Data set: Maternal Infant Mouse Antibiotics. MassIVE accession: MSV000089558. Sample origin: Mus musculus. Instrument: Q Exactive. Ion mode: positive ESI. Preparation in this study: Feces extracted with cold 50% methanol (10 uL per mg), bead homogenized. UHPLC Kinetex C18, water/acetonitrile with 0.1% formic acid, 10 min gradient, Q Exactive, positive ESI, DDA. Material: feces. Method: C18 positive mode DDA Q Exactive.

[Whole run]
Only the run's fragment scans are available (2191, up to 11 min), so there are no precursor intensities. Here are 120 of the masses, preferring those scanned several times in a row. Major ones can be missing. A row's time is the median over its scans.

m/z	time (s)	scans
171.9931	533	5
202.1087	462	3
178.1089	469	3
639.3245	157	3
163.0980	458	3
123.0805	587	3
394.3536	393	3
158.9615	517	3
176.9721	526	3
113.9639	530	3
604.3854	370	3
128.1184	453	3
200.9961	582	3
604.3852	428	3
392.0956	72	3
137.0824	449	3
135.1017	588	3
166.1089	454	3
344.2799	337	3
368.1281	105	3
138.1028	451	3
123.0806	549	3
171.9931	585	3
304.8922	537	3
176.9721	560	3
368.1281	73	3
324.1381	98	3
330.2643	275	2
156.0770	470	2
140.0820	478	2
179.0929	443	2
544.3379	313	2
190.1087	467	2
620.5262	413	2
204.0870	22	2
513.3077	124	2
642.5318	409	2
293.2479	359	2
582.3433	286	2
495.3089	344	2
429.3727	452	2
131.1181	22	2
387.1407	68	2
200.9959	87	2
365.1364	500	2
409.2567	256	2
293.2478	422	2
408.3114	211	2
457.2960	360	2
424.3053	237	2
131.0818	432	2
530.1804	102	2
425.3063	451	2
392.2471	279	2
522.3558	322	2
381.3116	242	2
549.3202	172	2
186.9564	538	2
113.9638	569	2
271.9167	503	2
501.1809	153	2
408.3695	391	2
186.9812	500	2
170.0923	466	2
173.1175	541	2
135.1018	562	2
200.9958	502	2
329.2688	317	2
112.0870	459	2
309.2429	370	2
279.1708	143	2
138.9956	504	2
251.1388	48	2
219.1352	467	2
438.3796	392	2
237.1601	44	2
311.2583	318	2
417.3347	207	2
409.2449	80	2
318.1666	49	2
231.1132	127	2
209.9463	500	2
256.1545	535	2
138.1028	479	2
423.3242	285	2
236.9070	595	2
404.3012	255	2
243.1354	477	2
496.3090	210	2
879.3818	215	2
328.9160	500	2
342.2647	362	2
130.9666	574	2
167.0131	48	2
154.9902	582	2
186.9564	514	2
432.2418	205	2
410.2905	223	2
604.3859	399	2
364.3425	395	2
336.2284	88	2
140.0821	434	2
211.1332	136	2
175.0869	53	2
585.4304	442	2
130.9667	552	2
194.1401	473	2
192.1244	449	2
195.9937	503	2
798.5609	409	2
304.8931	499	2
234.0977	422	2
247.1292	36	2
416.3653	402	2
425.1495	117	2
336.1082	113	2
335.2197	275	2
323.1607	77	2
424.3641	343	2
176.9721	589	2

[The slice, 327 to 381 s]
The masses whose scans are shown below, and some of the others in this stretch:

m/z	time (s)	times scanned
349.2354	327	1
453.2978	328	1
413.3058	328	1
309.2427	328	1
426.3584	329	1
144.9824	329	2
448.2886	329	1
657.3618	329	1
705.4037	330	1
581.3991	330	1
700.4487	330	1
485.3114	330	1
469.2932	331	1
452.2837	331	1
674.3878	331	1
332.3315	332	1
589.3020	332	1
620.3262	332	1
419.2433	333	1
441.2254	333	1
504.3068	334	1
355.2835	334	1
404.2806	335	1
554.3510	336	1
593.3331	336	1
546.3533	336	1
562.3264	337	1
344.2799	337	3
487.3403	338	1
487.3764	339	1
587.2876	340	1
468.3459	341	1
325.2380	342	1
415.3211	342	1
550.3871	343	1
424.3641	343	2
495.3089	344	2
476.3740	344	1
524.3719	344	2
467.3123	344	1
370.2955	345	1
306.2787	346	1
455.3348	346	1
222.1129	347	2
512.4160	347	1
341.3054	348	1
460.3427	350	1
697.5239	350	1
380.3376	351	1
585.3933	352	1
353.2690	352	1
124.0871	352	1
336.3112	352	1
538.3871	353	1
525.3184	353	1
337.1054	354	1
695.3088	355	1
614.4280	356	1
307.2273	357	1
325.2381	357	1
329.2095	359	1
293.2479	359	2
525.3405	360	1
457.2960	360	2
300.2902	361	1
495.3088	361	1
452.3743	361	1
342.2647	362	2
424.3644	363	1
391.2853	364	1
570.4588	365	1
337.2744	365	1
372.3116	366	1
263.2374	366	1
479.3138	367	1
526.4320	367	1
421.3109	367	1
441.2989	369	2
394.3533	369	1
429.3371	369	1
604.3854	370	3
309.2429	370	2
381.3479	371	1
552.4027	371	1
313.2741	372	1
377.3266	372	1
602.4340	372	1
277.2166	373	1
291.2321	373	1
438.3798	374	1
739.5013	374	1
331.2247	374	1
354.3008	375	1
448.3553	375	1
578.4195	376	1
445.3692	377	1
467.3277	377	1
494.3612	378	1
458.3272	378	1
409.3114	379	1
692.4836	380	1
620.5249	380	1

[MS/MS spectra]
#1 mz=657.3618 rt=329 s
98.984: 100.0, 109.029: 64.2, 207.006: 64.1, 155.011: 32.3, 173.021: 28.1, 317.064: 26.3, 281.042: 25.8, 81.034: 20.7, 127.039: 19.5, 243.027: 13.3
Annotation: By mass alone: 127.039 C6H7O3+, 109.029 C6H5O2+, 81.034 C5H5O+. Ranked ion formulas (unconfirmed): C30H58O13P+ 0.35; C35H54NaO10+ 0.17.

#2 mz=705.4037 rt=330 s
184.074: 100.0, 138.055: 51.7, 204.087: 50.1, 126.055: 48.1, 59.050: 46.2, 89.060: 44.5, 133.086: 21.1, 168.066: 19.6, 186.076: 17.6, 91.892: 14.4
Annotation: By mass alone: 168.066 C8H10NO3+, 138.055 C7H8NO2+, 133.086 C6H13O3+, 126.055 C6H8NO2+, 89.060 C4H9O2+, 59.050 C3H7O+. Possible markers: 133.086 (polyethylene glycol unit), 89.060 (polyethylene glycol unit).

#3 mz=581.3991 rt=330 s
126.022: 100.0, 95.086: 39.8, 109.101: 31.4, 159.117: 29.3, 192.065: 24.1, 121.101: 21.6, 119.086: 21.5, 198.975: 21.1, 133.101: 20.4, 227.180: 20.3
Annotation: Tentative composition C32H57N2O5S+. Confidence 0.56.
Assigned peaks: 95.086 C7H11+ | 109.101 C8H13+ | 119.086 C9H11+ | 121.101 C9H13+ | 126.022 C2H8NO3S+ | 133.101 C10H13+ | 159.117 C12H15+ | 192.065 C10H10NO3+ | 227.180 C17H23+

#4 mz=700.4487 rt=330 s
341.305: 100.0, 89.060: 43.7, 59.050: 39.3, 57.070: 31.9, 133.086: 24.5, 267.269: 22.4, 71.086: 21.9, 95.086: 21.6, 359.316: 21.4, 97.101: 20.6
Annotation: Tentative composition C33H66NO14+.
Assigned peaks: 57.070 C4H9+ | 59.050 C3H7O+ | 71.086 C5H11+ | 89.060 C4H9O2+ | 95.086 C7H11+ | 97.101 C7H13+ | 133.086 C6H13O3+ | 267.269 C18H35O+ | 341.305 C21H41O3+ | 359.316 C21H43O4+

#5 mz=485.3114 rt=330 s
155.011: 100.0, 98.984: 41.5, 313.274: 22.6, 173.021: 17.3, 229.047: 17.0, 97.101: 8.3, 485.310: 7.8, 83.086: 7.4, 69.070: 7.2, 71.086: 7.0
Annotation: By mass alone: 97.101 C7H13+, 83.086 C6H11+, 71.086 C5H11+, 69.070 C5H9+.

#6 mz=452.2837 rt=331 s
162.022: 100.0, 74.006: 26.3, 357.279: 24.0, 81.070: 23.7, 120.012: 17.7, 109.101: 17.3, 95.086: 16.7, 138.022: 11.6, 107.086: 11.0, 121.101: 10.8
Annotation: [M+H]+ of C25H41NO4S; best candidate, uncertain: CC(=O)NC(CS(=O)CC=C(C)CCC=C(C)CCC=C(C)CCC=C(C)C)C(=O)O. Confidence 0.52.
Assigned peaks: 74.006 C2H4NS+ | 81.070 C6H9+ | 95.086 C7H11+ | 107.086 C8H11+ | 109.101 C8H13+ | 120.012 C3H6NO2S+ | 121.101 C9H13+ | 138.022 C3H8NO3S+ | 162.022 C5H8NO3S+ | 357.279 C24H37O2+ loss of CH5NO2S
Candidates for C25H41NO4S [M+H]+, with the chance of each: 0.52 CC(=O)NC(CS(=O)CC=C(C)CCC=C(C)CCC=C(C)CCC=C(C)C)C(=O)O | 0.48 other

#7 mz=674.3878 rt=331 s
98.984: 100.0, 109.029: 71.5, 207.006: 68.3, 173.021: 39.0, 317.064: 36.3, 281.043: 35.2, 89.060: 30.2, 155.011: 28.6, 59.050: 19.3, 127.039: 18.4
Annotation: By mass alone: 127.039 C6H7O3+, 109.029 C6H5O2+, 89.060 C4H9O2+, 59.050 C3H7O+. Possible markers: 89.060 (polyethylene glycol unit). Ranked ion formulas (unconfirmed): C30H61NO13P+ 0.38; C35H57NNaO10+ 0.08.

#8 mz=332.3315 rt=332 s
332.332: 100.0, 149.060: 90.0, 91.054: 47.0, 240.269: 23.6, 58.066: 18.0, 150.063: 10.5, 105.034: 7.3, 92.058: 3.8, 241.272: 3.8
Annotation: Composition C23H42N+; not identified further.

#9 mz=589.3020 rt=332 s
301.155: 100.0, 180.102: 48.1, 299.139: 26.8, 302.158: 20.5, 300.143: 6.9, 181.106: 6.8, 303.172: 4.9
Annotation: Ion C33H41N4O6+, likely [M+H]+ of C33H40N4O6; structure open. Confidence 0.96. Likely class: Tetrapyrroles and derivatives.
Assigned peaks: 180.102 C10H14NO2+ | 299.139 C17H19N2O3+ | 301.155 C17H21N2O3+

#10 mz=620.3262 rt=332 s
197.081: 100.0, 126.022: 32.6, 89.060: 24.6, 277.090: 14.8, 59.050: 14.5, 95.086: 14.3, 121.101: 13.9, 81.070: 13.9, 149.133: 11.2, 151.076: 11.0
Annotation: By mass alone: 151.076 C9H11O2+, 149.133 C11H17+, 121.101 C9H13+, 95.086 C7H11+, 89.060 C4H9O2+, 81.070 C6H9+, 59.050 C3H7O+. Possible markers: 89.060 (polyethylene glycol unit).

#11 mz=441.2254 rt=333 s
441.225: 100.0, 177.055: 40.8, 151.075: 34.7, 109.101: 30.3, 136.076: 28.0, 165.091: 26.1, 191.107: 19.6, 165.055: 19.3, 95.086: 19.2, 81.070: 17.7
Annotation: By mass alone: 165.091 C10H13O2+, 136.076 C8H10NO+, 109.101 C8H13+, 95.086 C7H11+, 81.070 C6H9+. Possible markers: 136.076 (tyrosine immonium).

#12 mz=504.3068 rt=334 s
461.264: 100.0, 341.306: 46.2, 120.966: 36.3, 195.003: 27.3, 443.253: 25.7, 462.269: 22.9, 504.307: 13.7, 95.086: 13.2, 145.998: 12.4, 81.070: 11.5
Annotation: Probably LPE 18:0, C23H48NO7P, as [M+Na]+. Confidence 0.89.
Assigned peaks: 81.070 C6H9+ | 95.086 C7H11+ | 145.998 C2H6NNaO3P+ | 195.003 C3H9NaO6P+ | 341.306 C21H41O3+ | 443.253 C21H41NaO6P+ loss of C2H7NO | 461.264 C21H43NaO7P+ loss of C2H5N | 504.307 C23H48NNaO7P+ precursor

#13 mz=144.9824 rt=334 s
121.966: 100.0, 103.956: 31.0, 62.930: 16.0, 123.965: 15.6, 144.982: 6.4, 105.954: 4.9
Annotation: Likely inorganic or metal-containing ion. Confidence 0.80.

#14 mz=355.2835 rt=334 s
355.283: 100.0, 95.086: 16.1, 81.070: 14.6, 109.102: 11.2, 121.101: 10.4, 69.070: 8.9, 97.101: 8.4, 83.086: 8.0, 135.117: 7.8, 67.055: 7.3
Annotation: By mass alone: 135.117 C10H15+, 121.101 C9H13+, 109.102 C8H13+, 97.101 C7H13+, 95.086 C7H11+, 83.086 C6H11+, 81.070 C6H9+, 69.070 C5H9+, 67.055 C5H7+.

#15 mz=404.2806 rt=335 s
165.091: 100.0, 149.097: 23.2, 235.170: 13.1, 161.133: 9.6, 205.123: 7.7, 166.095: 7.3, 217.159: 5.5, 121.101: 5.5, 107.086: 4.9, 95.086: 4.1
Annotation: [M+NH4]+ of C24H34O4; best candidate, uncertain: 9'-Carboxy-alpha-tocotrienol, CC(=CCCC1(C)CCc2c(C)c(O)c(C)c(C)c2O1)CCC=C(C)C(=O)O. Confidence 0.53.
Assigned peaks: 95.086 C7H11+ | 107.086 C8H11+ | 121.101 C9H13+ | 149.097 C10H13O+ | 161.133 C12H17+ | 165.091 C10H13O2+ | 205.123 C13H17O2+ | 217.159 C15H21O+ | 235.170 C15H23O2+
Candidates for C24H34O4 [M+NH4]+, with the chance of each: 0.53 9'-Carboxy-alpha-tocotrienol, CC(=CCCC1(C)CCc2c(C)c(O)c(C)c(C)c2O1)CCC=C(C)C(=O)O | 0.47 other

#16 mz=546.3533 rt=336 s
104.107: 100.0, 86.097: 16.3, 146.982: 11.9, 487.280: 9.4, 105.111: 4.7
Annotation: Ion C26H54NNaO7P+, likely [M+Na]+ of C26H54NO7P; structure open. Confidence 0.99. Likely class: Glycerophospholipids.
Assigned peaks: 86.097 C5H12N+ | 104.107 C5H14NO+ | 146.982 C2H5NaO4P+ | 487.280 C23H45NaO7P+ loss of C3H9N

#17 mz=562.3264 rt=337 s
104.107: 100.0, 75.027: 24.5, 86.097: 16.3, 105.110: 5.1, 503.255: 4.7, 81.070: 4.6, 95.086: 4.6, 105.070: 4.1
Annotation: Comes out with scan 16, and together they fit one molecule, C26H54NO7P, as [M+Na]+ there and [M+K]+ here. Probably LPC 18:0, C26H54NO7P, as [M+K]+. Confidence 0.74.
Assigned peaks: 81.070 C6H9+ | 86.097 C5H12N+ | 95.086 C7H11+ | 104.107 C5H14NO+ | 105.070 C8H9+ | 503.255 C23H45KO7P+ loss of C3H9N

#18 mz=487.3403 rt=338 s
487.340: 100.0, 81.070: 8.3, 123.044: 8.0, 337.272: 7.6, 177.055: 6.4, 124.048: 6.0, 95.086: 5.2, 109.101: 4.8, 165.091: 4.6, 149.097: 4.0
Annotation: Tentative composition C28H48NaO5+. A better scan would help confirm this. Confidence 0.72.
Assigned peaks: 81.070 C6H9+ | 95.086 C7H11+ | 109.101 C8H13+ | 123.044 C7H7O2+ | 149.097 C10H13O+ | 165.091 C10H13O2+ | 177.055 C10H9O3+ | 337.272 C19H38NaO3+ | 487.340 C28H48NaO5+ precursor

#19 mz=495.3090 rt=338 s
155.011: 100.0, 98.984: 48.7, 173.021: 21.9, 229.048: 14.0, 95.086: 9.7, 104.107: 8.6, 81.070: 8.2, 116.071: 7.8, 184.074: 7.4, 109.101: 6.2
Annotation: Ion C24H48O8P+, likely [M+H]+ of C24H47O8P; structure open. Confidence 0.98. Likely class: Glycerophospholipids.
Assigned peaks: 81.070 C6H9+ | 95.086 C7H11+ | 98.984 H4O4P+ | 109.101 C8H13+ | 155.011 C3H8O5P+ | 173.021 C3H10O6P+ | 229.048 C6H14O7P+

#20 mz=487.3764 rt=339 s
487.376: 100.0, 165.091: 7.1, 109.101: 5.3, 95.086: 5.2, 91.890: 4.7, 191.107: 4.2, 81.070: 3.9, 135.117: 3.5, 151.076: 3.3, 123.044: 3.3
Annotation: By mass alone: 165.091 C10H13O2+, 151.076 C9H11O2+, 135.117 C10H15+, 123.044 C7H7O2+, 109.101 C8H13+, 95.086 C7H11+, 81.070 C6H9+.

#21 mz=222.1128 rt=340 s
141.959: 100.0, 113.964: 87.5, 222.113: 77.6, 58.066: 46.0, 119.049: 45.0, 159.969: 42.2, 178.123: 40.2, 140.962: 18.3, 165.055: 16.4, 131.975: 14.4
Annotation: Tentative composition C12H16NO3+. Possibly formed in the source. Some main peaks are unassigned, so the spectrum may be mixed.

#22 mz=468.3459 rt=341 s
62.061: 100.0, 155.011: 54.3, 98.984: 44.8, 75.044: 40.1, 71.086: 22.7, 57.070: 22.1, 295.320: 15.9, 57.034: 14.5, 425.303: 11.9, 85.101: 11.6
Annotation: Tentatively the lipid LPE O-18:0 (C23H50NO6P, [M+H]+). Confidence 0.70.
Assigned peaks: 57.034 C3H5O+ | 57.070 C4H9+ | 62.061 C2H8NO+ | 71.086 C5H11+ | 75.044 C3H7O2+ | 85.101 C6H13+ | 98.984 H4O4P+ | 155.011 C3H8O5P+ | 425.303 C21H46O6P+ loss of C2H5N

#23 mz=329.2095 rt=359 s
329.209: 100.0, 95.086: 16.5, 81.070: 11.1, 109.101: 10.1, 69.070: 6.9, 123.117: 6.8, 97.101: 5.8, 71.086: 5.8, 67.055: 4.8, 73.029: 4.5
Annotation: Composition C19H30NaO3+; not identified further. This ion alone may not settle the call. Confidence 0.93.
Assigned peaks: 67.055 C5H7+ | 69.070 C5H9+ | 71.086 C5H11+ | 73.029 C3H5O2+ | 81.070 C6H9+ | 95.086 C7H11+ | 97.101 C7H13+ | 109.101 C8H13+ | 123.117 C9H15+ | 329.209 C19H30NaO3+ precursor

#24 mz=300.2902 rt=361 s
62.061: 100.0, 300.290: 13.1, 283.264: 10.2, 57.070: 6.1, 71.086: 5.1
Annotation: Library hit: Palmitoylethanolamide; C18H37NO2; [M+H]+; CCCCCCCCCCCCCCCC(=O)NCCO. Lipid shorthand: NAE 16:0. The spectrum does not place double bonds or branches. Class: Organic acids and derivatives > Carboximidic acids and derivatives.
Assigned peaks: 57.070 C4H9+ | 62.061 C2H8NO+ | 71.086 C5H11+ | 283.264 C18H35O2+ loss of NH3 | 300.290 C18H38NO2+ precursor

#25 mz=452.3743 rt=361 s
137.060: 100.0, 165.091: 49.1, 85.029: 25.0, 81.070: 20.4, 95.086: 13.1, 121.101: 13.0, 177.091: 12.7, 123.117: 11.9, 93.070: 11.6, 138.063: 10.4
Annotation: Composition C27H50NO4+; not identified further. Confidence 0.96.
Assigned peaks: 81.070 C6H9+ | 85.029 C4H5O2+ | 93.070 C7H9+ | 95.086 C7H11+ | 121.101 C9H13+ | 123.117 C9H15+ | 137.060 C8H9O2+ | 165.091 C10H13O2+ | 177.091 C11H13O2+

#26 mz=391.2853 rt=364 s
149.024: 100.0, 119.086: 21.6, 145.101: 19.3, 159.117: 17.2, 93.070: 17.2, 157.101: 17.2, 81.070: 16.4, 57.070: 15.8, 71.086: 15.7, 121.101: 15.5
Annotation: Composition C24H39O4+; not identified further. Confidence 1.00.
Assigned peaks: 57.070 C4H9+ | 71.086 C5H11+ | 81.070 C6H9+ | 93.070 C7H9+ | 119.086 C9H11+ | 121.101 C9H13+ | 145.101 C11H13+ | 149.024 C8H5O3+ | 157.101 C12H13+ | 159.117 C12H15+

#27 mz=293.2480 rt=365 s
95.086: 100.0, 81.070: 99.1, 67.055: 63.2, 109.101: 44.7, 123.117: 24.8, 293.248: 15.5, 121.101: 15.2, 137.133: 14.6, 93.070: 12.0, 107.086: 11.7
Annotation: Composition C19H33O2+; not identified further. Confidence 1.00. Likely class: Fatty Acyls.
Assigned peaks: 67.055 C5H7+ | 81.070 C6H9+ | 93.070 C7H9+ | 95.086 C7H11+ | 107.086 C8H11+ | 109.101 C8H13+ | 121.101 C9H13+ | 123.117 C9H15+ | 137.133 C10H17+ | 293.248 C19H33O2+ precursor

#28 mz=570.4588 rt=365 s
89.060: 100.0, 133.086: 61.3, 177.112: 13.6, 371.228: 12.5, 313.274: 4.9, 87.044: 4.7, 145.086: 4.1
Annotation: Ion C29H64NO9+, likely [M+NH4]+ of C29H60O9; structure open. Confidence 0.96. Likely class: Organooxygen compounds.
Assigned peaks: 87.044 C4H7O2+ | 89.060 C4H9O2+ | 133.086 C6H13O3+ | 145.086 C7H13O3+ | 177.112 C8H17O4+ | 313.274 C19H37O3+ | 371.228 C16H35O9+
Candidates for C29H60O9 [M+NH4]+, with the chance of each: 0.26 CCCCCCCCCCCC(C)OCCOCCOCCOCCOCCOCCOCCOCCO | 0.14 CCCCCCCCCCCCCOCCOCCOCCOCCOCCOCCOCCOCCO | 0.04 CCCCCCCCCCC(CC)OCCOCCOCCOCCOCCOCCOCCOCCO (in silico) | 0.03 CCCCCCC(CCCCCC)OCCOCCOCCOCCOCCOCCOCCOCCO (in silico) | 0.53 other

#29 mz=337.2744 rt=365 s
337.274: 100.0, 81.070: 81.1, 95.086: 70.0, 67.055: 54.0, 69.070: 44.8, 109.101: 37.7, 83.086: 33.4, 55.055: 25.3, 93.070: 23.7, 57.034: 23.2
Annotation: Composition C21H37O3+; not identified further. Confidence 1.00.
Assigned peaks: 55.055 C4H7+ | 57.034 C3H5O+ | 67.055 C5H7+ | 69.070 C5H9+ | 81.070 C6H9+ | 83.086 C6H11+ | 93.070 C7H9+ | 95.086 C7H11+ | 109.101 C8H13+ | 337.274 C21H37O3+ precursor

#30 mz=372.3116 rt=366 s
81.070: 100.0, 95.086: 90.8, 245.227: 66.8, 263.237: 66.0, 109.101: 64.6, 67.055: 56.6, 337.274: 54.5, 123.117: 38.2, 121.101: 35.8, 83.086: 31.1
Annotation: Lipid MG 18:2 (C21H38O4, [M+NH4]+), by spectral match. Belongs to monoacylglycerol.
Assigned peaks: 81.070 C6H9+ | 83.086 C6H11+ | 95.086 C7H11+ | 109.101 C8H13+ | 121.101 C9H13+ | 123.117 C9H15+ | 245.227 C18H29+ | 263.237 C18H31O+ | 337.274 C21H37O3+ loss of H2O + NH3

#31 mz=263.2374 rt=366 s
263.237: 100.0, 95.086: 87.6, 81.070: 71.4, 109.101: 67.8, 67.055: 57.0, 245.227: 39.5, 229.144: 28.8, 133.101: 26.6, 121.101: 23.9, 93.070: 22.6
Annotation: Composition C18H31O+; not identified further. Confidence 1.00. Likely class: Fatty Acyls.
Assigned peaks: 67.055 C5H7+ | 81.070 C6H9+ | 93.070 C7H9+ | 95.086 C7H11+ | 109.101 C8H13+ | 121.101 C9H13+ | 133.101 C10H13+ | 245.227 C18H29+ loss of H2O | 263.237 C18H31O+ precursor

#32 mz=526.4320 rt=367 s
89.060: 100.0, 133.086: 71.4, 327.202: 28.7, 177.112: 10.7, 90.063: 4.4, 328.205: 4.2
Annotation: Ion C27H60NO8+, likely [M+NH4]+ of C27H56O8; structure open. Confidence 0.99. Likely class: Organooxygen compounds.
Assigned peaks: 327.202 C14H31O8+
Candidates for C27H56O8 [M+NH4]+, with the chance of each: 0.19 CCCCCCCCCCCCCOCCOCCOCCOCCOCCOCCOCCO | 0.10 CCCCCCCCCCCC(C)OCCOCCOCCOCCOCCOCCOCCO (in silico) | 0.71 other

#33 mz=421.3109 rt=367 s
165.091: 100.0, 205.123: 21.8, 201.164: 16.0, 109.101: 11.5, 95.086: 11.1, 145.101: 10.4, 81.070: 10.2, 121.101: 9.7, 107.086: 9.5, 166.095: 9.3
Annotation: Composition C29H41O2+; not identified further. Confidence 0.92.
Assigned peaks: 81.070 C6H9+ | 95.086 C7H11+ | 107.086 C8H11+ | 109.101 C8H13+ | 121.101 C9H13+ | 145.101 C11H13+ | 165.091 C10H13O2+ | 201.164 C15H21+ | 205.123 C13H17O2+
Candidates, with the chance of each: 0.19 CC(C)=CCCC(C)=CC=CC(C)=CC=CC1(C)CCc2c(C)c(O)c(C)c(C)c2O1 as [M+H]+ | 0.08 COc1cc(C)c(OC)c(CC=C(C)CC(O)C=C(C)CCC=C(C)C(O)CC=C(C)C)c1 as [M+H-2H2O]+ (in silico) | 0.73 other

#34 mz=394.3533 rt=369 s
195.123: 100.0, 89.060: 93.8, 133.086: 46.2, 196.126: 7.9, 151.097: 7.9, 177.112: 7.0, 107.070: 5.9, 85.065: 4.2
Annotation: Ion C21H48NO5+, likely [M+NH4]+ of C21H44O5; structure open. Confidence 0.98. Likely class: Organooxygen compounds.
Assigned peaks: 85.065 C5H9O+ | 107.070 C4H11O3+ | 151.097 C6H15O4+ | 195.123 C8H19O5+
Candidates for C21H44O5 [M+NH4]+, with the chance of each: 0.13 2-[2-[2-(2-tridecoxyethoxy)ethoxy]ethoxy]ethanol, CCCCCCCCCCCCCOCCOCCOCCOCCO | 0.06 2-[2-[2-(2-tridecan-7-yloxyethoxy)ethoxy]ethoxy]ethanol, CCCCCCC(CCCCCC)OCCOCCOCCOCCO | 0.04 CCCCCCCCCCCC(C)OCCOCCOCCOCCO (in silico) | 0.77 other

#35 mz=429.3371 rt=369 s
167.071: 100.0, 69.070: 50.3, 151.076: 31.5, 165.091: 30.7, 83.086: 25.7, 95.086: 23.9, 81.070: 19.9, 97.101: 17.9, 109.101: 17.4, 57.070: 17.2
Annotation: Composition C28H45O3+; not identified further. Confidence 0.99. Likely class: Prenol lipids.
Assigned peaks: 57.070 C4H9+ | 69.070 C5H9+ | 81.070 C6H9+ | 83.086 C6H11+ | 95.086 C7H11+ | 97.101 C7H13+ | 109.101 C8H13+ | 151.076 C9H11O2+ | 165.091 C10H13O2+ | 167.071 C9H11O3+

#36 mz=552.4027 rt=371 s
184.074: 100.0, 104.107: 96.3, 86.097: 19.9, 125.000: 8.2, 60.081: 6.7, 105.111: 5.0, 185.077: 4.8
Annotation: Level 3: LPC 20:0 | C28H58NO7P | [M+H]+. Branching and the place of the chain on the backbone are not determined.
Assigned peaks: 60.081 C3H10N+ | 86.097 C5H12N+ | 104.107 C5H14NO+ | 125.000 C2H6O4P+ | 184.074 C5H15NO4P+

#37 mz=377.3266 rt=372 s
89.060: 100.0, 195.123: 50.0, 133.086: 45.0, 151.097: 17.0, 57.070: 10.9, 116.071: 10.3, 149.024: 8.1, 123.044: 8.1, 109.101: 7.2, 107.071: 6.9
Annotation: Comes out with scan 34, and together they fit one molecule, C21H44O5, as [M+NH4]+ there and [M+H]+ here. [M+H]+ of C21H44O5; a weak lead is 2-[2-[2-(2-tridecoxyethoxy)ethoxy]ethoxy]ethanol, CCCCCCCCCCCCCOCCOCCOCCOCCO or something close to it. Confidence 0.57. Likely class: Organooxygen compounds.
Assigned peaks: 57.070 C4H9+ | 107.071 C4H11O3+ | 109.101 C8H13+ | 151.097 C6H15O4+ | 195.123 C8H19O5+

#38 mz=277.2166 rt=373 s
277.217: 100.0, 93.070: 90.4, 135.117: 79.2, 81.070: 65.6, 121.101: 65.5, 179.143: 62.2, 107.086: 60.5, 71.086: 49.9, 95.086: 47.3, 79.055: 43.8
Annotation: Composition C18H29O2+; not identified further. Confidence 1.00.
Assigned peaks: 71.086 C5H11+ | 79.055 C6H7+ | 81.070 C6H9+ | 93.070 C7H9+ | 95.086 C7H11+ | 107.086 C8H11+ | 121.101 C9H13+ | 135.117 C10H15+ | 179.143 C12H19O+ loss of C6H10O | 277.217 C18H29O2+ precursor

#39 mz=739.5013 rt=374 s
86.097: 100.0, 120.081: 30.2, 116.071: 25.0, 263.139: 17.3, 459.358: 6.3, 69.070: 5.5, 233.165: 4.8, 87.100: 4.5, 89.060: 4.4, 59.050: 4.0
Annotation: Ion C42H67N4O7+, likely [M+H]+ of C42H66N4O7; structure open. Confidence 0.92. Likely class: Carboxylic acids and derivatives.
Assigned peaks: 59.050 C3H7O+ | 69.070 C5H9+ | 86.097 C5H12N+ | 116.071 C5H10NO2+ | 120.081 C8H10N+ | 233.165 C14H21N2O+ | 263.139 C14H19N2O3+ | 459.358 C28H47N2O3+
Candidates for C42H66N4O7 [M+H]+, with the chance of each: 0.18 CCCCCC=CCC=CCCCCCCCC(=O)NC(C(=O)NC(C(=O)NC(Cc1ccccc1)C(=O)N1CCCC1C(=O)O)C(C)CC)C(C)O (in silico) | 0.82 other

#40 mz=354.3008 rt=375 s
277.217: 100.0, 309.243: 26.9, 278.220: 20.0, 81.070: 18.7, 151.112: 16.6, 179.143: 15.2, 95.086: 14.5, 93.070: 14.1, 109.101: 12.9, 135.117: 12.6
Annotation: Composition C21H40NO3+; not identified further. Confidence 0.96.
Assigned peaks: 81.070 C6H9+ | 93.070 C7H9+ | 95.086 C7H11+ | 109.101 C8H13+ | 135.117 C10H15+ | 151.112 C10H15O+ | 179.143 C12H19O+ | 277.217 C18H29O2+ | 309.243 C19H33O3+ loss of C2H7N

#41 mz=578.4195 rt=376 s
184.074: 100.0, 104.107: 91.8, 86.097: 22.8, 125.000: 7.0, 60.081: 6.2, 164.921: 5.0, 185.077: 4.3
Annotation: LPC 22:1, C30H60NO7P, [M+H]+; lysophosphatidylcholine by its class-specific fragments. The chain is known only by its carbons and double bonds.
Assigned peaks: 60.081 C3H10N+ | 86.097 C5H12N+ | 104.107 C5H14NO+ | 125.000 C2H6O4P+ | 184.074 C5H15NO4P+

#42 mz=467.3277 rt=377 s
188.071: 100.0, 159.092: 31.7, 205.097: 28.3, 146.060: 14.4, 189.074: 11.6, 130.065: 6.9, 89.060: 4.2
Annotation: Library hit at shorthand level: FA 18:2 amide of tryptophan | C29H42N2O3 | [M+H]+. Double-bond position and branching are not determined. Class: N-acyl amide.
Assigned peaks: 130.065 C9H8N+ | 146.060 C9H8NO+ | 159.092 C10H11N2+ | 188.071 C11H10NO2+ | 205.097 C11H13N2O2+

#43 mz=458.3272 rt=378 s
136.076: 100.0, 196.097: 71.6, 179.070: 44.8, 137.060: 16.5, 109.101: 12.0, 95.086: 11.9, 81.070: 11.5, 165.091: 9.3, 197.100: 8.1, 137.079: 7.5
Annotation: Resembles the [M+H]+ spectrum of FA 18:2 amide of tyrosine (m/z 444.3108); the precursor differs by +CH2. Likely C28H43NO4, observed as [M+H]+. Probably one more CH2 (methylated form or homolog); the site is not known. The link is tentative.
Assigned peaks: 81.070 C6H9+ | 95.086 C7H11+ | 109.101 C8H13+ | 136.076 C8H10NO+ | 137.060 C8H9O2+ | 179.070 C10H11O3+ | 196.097 C10H14NO3+

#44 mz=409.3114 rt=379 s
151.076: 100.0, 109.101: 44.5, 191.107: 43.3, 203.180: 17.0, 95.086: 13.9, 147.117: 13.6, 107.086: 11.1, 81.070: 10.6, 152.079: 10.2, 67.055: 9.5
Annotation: Composition C28H41O2+; not identified further. Confidence 0.99. Likely class: Prenol lipids.
Assigned peaks: 67.055 C5H7+ | 81.070 C6H9+ | 95.086 C7H11+ | 107.086 C8H11+ | 109.101 C8H13+ | 147.117 C11H15+ | 151.076 C9H11O2+ | 191.107 C12H15O2+ | 203.180 C15H23+

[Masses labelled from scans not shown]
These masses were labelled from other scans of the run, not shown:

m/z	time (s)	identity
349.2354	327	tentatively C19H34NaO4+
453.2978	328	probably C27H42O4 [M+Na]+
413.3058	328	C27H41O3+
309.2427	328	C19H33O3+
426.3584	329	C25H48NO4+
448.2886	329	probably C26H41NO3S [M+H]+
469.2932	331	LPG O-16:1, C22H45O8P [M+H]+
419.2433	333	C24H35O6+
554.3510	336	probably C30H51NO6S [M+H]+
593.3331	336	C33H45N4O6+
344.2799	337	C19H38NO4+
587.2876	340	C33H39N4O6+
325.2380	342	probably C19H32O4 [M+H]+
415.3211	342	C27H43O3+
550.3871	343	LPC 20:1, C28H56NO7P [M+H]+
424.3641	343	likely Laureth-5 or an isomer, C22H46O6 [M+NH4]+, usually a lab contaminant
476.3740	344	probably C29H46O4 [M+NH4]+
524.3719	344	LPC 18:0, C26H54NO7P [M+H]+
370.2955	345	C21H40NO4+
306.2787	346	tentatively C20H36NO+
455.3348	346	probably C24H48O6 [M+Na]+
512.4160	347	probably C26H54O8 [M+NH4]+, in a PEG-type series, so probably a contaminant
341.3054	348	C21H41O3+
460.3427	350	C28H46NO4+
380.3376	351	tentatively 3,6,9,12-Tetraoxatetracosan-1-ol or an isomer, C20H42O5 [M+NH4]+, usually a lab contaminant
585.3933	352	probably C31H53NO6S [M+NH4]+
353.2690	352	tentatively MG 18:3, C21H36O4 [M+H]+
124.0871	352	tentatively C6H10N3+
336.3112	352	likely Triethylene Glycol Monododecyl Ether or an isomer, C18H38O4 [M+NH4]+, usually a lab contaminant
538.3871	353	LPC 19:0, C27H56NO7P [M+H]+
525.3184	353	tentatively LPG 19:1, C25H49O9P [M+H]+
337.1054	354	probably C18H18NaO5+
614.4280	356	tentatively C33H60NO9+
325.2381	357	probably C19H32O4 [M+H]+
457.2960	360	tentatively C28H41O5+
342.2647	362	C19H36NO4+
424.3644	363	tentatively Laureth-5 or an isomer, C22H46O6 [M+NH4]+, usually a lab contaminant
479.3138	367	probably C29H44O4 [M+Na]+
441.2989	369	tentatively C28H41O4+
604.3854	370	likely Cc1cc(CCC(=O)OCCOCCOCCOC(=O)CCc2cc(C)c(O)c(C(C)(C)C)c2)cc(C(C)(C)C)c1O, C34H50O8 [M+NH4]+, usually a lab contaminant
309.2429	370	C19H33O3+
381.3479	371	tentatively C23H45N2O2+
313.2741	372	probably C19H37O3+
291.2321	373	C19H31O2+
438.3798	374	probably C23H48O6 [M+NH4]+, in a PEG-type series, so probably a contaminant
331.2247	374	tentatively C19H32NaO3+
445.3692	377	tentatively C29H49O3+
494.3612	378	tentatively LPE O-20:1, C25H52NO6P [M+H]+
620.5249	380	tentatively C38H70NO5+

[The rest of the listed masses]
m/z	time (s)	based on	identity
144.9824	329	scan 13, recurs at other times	probably an inorganic or metal-containing ion (perhaps background, or a peak's tail)
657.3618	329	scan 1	unlabelled
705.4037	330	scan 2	unlabelled
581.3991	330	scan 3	tentatively C32H57N2O5S+
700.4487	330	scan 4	tentatively C33H66NO14+
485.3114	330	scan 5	unlabelled
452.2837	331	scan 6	tentatively CC(=O)NC(CS(=O)CC=C(C)CCC=C(C)CCC=C(C)CCC=C(C)C)C(=O)O, C25H41NO4S [M+H]+
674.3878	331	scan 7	unlabelled
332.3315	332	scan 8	probably C23H42N+
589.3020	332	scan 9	probably C33H40N4O6 [M+H]+
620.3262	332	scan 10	unlabelled
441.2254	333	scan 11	unlabelled
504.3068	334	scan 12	likely LPE 18:0, C23H48NO7P [M+Na]+
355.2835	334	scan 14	unlabelled
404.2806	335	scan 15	tentatively 9'-Carboxy-alpha-tocotrienol, C24H34O4 [M+NH4]+
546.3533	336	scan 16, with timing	probably [M+Na]+ of the molecule that gives 562.3264 (likely LPC 18:0)
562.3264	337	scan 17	likely LPC 18:0, C26H54NO7P [M+K]+
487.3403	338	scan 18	tentatively C28H48NaO5+
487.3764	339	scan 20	unlabelled
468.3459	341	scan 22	tentatively LPE O-18:0, C23H50NO6P [M+H]+
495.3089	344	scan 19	probably C24H47O8P [M+H]+
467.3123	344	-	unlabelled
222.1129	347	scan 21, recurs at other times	tentatively C12H16NO3+ (the spectrum may be mixed) (perhaps background, or a peak's tail)
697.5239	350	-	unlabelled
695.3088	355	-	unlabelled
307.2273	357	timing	probably [M+H-H2O]+ of the molecule that gives 325.2381 (C19H32O4)
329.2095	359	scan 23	probably C19H30NaO3+
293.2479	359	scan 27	C19H33O2+
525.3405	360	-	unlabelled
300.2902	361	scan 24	putatively Palmitoylethanolamide or an isomer, C18H37NO2 [M+H]+
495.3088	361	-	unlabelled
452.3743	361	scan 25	C27H50NO4+
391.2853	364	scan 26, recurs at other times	C24H39O4+ (perhaps background, or a peak's tail)
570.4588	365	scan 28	probably C29H60O9 [M+NH4]+, in a PEG-type series, so probably a contaminant
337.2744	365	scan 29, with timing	probably [M+H-H2O]+ of the molecule that gives 372.3116 (putatively MG 18:2)
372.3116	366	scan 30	putatively MG 18:2, C21H38O4 [M+NH4]+
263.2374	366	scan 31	C18H31O+
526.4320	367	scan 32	probably C27H56O8 [M+NH4]+, in a PEG-type series, so probably a contaminant
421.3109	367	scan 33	C29H41O2+
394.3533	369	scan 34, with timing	probably [M+NH4]+ of the molecule that gives 377.3266 (C21H44O5), usually a lab contaminant
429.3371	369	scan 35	C28H45O3+
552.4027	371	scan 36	LPC 20:0, C28H58NO7P [M+H]+
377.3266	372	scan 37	tentatively 2-[2-[2-(2-tridecoxyethoxy)ethoxy]ethoxy]ethanol or an isomer, C21H44O5 [M+H]+, usually a lab contaminant
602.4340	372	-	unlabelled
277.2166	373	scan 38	C18H29O2+
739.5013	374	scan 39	probably C42H66N4O7 [M+H]+
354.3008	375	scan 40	C21H40NO3+
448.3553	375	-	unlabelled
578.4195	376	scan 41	LPC 22:1, C30H60NO7P [M+H]+
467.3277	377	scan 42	putatively FA 18:2 amide of tryptophan, C29H42N2O3 [M+H]+
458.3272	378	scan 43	probably C28H43NO4 [M+H]+
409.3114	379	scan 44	C28H41O2+
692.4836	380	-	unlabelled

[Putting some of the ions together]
- At 337 s, 2 masses probably come from one molecule, likely LPC 18:0 (C26H54NO7P): 562.3264 [M+K]+ and 546.3533 [M+Na]+.
- At 357 s, 2 masses probably come from one molecule, C19H32O4: 325.2381 [M+H]+ and 307.2273 [M+H-H2O]+.
- At 366 s, 2 masses probably come from one molecule, putatively MG 18:2 (C21H38O4): 372.3116 [M+NH4]+ and 337.2744 [M+H-H2O]+.
- At 372 s, 2 masses probably come from one molecule, tentatively 2-[2-[2-(2-tridecoxyethoxy)ethoxy]ethoxy]ethanol or an isomer (C21H44O5), usually a lab contaminant: 377.3266 [M+H]+ and 394.3533 [M+NH4]+.